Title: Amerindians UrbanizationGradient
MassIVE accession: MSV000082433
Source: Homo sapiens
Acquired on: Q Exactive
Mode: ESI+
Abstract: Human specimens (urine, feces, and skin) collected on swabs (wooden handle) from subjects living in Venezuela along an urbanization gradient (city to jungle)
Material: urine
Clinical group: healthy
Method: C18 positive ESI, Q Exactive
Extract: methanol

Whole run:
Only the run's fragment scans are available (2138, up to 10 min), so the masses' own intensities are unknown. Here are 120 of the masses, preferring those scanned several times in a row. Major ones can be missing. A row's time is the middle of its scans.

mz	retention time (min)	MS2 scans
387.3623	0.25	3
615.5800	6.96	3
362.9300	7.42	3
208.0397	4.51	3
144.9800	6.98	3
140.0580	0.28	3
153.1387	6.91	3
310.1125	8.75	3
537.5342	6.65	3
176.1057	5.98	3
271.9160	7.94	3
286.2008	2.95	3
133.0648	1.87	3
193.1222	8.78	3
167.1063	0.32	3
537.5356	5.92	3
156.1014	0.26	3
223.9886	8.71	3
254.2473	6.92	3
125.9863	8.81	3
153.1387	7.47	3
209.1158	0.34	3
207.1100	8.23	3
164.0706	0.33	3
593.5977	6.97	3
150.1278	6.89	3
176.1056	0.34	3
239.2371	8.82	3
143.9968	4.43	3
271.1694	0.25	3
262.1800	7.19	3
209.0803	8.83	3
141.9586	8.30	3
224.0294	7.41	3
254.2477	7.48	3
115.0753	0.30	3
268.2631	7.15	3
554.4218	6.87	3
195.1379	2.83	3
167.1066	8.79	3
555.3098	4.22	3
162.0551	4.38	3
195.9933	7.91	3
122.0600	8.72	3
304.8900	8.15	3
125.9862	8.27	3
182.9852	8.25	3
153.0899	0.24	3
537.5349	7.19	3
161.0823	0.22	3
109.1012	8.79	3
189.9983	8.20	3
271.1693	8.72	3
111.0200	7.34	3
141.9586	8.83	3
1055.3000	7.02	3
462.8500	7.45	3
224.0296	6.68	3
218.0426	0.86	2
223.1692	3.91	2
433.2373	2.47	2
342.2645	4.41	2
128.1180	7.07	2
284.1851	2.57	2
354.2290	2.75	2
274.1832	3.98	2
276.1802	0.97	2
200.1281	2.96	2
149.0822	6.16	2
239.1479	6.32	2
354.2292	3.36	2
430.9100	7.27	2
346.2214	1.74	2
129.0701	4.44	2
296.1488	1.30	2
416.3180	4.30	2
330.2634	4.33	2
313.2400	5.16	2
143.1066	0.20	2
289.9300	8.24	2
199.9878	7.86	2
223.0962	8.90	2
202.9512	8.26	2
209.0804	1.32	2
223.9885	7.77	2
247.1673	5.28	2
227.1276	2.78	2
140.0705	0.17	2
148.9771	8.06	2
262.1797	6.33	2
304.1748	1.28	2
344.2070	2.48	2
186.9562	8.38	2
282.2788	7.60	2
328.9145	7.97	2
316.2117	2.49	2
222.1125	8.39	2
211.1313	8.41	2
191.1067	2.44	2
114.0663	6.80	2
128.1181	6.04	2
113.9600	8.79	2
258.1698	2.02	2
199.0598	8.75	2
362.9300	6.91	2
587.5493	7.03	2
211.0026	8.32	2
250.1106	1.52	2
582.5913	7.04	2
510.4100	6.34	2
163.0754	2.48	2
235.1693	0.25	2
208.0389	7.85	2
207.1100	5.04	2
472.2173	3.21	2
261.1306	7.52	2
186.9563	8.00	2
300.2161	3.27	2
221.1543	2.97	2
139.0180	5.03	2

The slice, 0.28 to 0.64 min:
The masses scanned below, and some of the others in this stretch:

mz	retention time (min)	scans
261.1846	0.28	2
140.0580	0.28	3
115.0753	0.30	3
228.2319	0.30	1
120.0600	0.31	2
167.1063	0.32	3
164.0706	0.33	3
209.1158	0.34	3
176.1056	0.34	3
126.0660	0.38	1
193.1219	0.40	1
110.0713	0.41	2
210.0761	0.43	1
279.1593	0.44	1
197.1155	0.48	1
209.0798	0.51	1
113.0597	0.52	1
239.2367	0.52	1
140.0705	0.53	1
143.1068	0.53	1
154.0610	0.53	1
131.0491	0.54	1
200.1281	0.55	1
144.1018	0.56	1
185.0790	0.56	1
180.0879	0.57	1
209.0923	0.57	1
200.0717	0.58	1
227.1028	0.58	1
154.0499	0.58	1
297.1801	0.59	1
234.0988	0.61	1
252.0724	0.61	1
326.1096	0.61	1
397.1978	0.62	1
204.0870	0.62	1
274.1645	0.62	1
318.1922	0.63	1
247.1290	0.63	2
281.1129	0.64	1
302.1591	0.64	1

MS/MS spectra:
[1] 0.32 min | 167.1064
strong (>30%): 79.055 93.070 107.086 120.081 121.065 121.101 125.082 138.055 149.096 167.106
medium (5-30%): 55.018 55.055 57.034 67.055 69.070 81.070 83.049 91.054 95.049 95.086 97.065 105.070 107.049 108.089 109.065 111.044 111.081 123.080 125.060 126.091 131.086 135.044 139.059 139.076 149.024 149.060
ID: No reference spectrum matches. Formula: undetermined. Mass differences fit H2O to 149.096, CH2O2 to 121.101, C2H6O to 121.065, C2H4O2 to 107.086. Small ions: 121.101 C9H13+, 120.081 C8H10N+, 107.086 C8H11+, 93.070 C7H9+, 79.055 C6H7+. Commonly read as 120.081 (phenylalanine immonium), though other structures fit.

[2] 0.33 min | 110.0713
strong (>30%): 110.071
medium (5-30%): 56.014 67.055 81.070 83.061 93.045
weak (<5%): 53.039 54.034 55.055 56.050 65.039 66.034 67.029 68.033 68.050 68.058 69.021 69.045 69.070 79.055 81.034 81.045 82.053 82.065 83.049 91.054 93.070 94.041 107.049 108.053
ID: Likely formula C5H7N3 ([M+H]+, ion C5H8N3+).

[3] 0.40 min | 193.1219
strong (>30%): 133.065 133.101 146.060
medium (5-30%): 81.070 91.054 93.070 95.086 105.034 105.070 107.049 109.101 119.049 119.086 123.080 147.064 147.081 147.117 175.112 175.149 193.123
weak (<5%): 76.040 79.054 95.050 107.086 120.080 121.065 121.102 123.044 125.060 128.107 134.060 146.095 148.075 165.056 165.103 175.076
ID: Composition C12H17O2+; not identified further.
Ranked candidates:
Jasmonic acid, CCC=CCC1C(=O)CCC1CC(=O)O as [M+H-H2O]+ (0.27)
CC1(C)C2CC=C(C=CC(=O)O)C1C2 as [M+H]+ (0.08)
not listed (0.65)

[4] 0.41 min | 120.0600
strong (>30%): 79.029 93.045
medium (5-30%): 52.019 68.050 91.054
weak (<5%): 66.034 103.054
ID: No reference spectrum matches. Formula: undetermined.

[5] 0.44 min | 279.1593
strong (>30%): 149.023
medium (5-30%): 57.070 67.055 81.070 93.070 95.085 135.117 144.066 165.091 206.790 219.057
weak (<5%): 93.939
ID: Fragments: 165.091 C10H13O2+, 149.023 C8H5O3+, 95.085 C7H11+, 57.070 C4H9+. Likely Dibutyl phthalate, CCCCOC(=O)c1ccccc1C(=O)OCCCC or a close isomer (C16H22O4, [M+H]+). Class: Benzene and substituted derivatives.

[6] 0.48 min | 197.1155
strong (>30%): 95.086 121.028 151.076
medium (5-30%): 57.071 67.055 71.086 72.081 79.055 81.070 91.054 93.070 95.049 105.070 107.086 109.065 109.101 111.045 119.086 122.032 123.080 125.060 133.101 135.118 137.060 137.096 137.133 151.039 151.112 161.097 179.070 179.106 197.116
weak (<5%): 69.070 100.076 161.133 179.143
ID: Ion formula probably C9H18NaO3+. Another ion of the same compound would help confirm this. Some main peaks are unassigned, so the spectrum may be mixed.

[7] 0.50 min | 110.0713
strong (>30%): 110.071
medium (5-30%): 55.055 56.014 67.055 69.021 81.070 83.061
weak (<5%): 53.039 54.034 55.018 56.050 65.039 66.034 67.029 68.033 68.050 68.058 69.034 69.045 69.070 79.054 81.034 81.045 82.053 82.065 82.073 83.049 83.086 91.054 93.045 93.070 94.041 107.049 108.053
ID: Likely formula C5H7N3 ([M+H]+, ion C5H8N3+).

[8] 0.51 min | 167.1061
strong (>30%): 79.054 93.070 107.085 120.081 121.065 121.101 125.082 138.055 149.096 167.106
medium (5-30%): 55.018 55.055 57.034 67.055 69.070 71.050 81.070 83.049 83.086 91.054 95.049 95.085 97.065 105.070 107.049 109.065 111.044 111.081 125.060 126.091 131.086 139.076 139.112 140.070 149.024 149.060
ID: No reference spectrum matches. Formula: undetermined. Mass differences fit H2O to 149.096, CH2O2 to 121.101, C2H6O to 121.065, C2H4O2 to 107.085. Small ions: 121.101 C9H13+, 120.081 C8H10N+, 107.085 C8H11+, 93.070 C7H9+, 79.054 C6H7+. Commonly read as 120.081 (phenylalanine immonium), though other structures fit.

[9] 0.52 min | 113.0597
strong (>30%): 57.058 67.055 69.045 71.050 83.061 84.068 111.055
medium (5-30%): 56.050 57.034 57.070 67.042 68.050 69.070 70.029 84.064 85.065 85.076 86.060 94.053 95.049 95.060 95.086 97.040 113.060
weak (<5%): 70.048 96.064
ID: Likely formula C6H8O2 ([M+H]+, ion C6H9O2+). Some main peaks are unassigned, so the spectrum may be mixed.

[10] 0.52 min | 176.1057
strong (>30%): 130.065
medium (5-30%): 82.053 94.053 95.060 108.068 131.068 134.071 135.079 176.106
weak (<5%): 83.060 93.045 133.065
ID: Ion formula probably C11H14NO+. This spectrum alone may not be enough to confirm it.

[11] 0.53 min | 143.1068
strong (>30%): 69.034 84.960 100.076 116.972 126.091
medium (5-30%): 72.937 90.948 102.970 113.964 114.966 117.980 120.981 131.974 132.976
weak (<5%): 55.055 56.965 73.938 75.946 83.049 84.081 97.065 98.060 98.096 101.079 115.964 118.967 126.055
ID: Likely formula C8H14O2 ([M+H]+, ion C8H15O2+). Some main peaks are unassigned, so the spectrum may be mixed.

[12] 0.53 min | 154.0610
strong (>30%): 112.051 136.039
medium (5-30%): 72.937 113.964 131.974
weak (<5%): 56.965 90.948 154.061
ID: Tentatively N-(2-oxo-1H-pyrimidin-6-yl)acetamide, CC(=O)Nc1ccnc(=O)[nH]1 (C6H7N3O2, [M+H]+).
Ranked candidates for C6H7N3O2 [M+H]+:
N-(2-oxo-1H-pyrimidin-6-yl)acetamide, CC(=O)Nc1ccnc(=O)[nH]1 (0.50)
not listed (0.50)

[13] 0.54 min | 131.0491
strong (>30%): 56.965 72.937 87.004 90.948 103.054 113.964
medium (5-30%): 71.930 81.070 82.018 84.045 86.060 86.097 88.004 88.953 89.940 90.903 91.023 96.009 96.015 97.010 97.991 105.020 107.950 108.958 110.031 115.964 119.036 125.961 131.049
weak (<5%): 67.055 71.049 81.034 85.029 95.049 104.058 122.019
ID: Composition C9H7O+; not identified further. Some main peaks are unassigned, so the spectrum may be mixed.

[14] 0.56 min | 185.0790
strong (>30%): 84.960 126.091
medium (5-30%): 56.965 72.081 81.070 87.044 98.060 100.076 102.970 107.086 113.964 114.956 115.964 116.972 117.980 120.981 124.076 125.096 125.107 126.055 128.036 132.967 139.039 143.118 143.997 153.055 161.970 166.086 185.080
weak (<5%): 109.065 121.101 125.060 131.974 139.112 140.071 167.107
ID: Ion formula probably C7H14NaO4+. This spectrum alone may not be enough to confirm it. Some main peaks are unassigned, so the spectrum may be mixed.

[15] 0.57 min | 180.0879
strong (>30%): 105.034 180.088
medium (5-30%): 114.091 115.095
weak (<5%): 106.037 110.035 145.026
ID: Likely formula C7H9N5O ([M+H]+, ion C7H10N5O+).

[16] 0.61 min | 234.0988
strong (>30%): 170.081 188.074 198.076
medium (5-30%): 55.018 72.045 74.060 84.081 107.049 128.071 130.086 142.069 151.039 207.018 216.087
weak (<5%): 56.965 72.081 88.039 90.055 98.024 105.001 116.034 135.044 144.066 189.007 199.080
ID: Peaks explained: 216.087 C9H14NO5+, 198.076 C9H12NO4+, 170.081 C8H12NO3+. Likely formula C9H15NO6 ([M+H]+, ion C9H16NO6+). Class: Carboxylic acids and derivatives.
Ranked candidates for C9H15NO6 [M+H]+:
CC(C)(C(=O)O)C(O)C(=O)NCCC(=O)O (0.50)
not listed (0.50)

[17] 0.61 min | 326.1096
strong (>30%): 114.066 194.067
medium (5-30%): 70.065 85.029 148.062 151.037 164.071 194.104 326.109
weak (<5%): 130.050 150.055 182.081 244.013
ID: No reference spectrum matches. Formula: undetermined. Mass differences fit C5H8O4 to 194.067. Small ions: 85.029 C4H5O2+, 70.065 C4H8N+.

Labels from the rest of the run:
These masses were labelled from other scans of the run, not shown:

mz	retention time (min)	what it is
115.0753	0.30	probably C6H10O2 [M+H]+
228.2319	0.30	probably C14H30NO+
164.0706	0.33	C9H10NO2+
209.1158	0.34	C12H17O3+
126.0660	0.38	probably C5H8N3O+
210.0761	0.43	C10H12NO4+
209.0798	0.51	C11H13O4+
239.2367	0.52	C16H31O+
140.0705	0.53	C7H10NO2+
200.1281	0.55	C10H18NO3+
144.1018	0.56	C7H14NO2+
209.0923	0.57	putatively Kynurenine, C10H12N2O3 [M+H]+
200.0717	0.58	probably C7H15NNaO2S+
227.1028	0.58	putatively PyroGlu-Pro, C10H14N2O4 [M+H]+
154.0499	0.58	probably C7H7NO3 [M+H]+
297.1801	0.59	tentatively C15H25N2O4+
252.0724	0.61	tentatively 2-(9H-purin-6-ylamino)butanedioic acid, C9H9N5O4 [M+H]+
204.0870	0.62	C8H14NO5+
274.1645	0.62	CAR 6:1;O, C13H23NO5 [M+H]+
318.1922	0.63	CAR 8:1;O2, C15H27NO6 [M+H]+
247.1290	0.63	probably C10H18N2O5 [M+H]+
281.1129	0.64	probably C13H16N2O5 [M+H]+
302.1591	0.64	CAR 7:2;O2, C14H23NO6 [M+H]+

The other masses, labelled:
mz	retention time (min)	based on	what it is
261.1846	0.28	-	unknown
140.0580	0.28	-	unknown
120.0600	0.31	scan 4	unknown
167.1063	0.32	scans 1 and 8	unknown
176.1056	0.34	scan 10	tentatively C11H14NO+
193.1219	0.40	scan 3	C12H17O2+
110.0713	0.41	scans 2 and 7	probably C5H7N3 [M+H]+
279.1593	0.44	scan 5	likely Dibutyl phthalate or an isomer, C16H22O4 [M+H]+, usually a lab contaminant
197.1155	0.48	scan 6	tentatively C9H18NaO3+ (the spectrum may be mixed)
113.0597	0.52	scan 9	probably C6H8O2 [M+H]+ (the spectrum may be mixed)
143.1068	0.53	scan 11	probably C8H14O2 [M+H]+ (the spectrum may be mixed)
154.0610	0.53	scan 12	tentatively N-(2-oxo-1H-pyrimidin-6-yl)acetamide, C6H7N3O2 [M+H]+
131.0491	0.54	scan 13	probably C9H7O+ (the spectrum may be mixed)
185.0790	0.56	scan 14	tentatively C7H14NaO4+ (the spectrum may be mixed)
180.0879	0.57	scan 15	probably C7H9N5O [M+H]+
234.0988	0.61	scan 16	probably C9H15NO6 [M+H]+
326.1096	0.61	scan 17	unknown
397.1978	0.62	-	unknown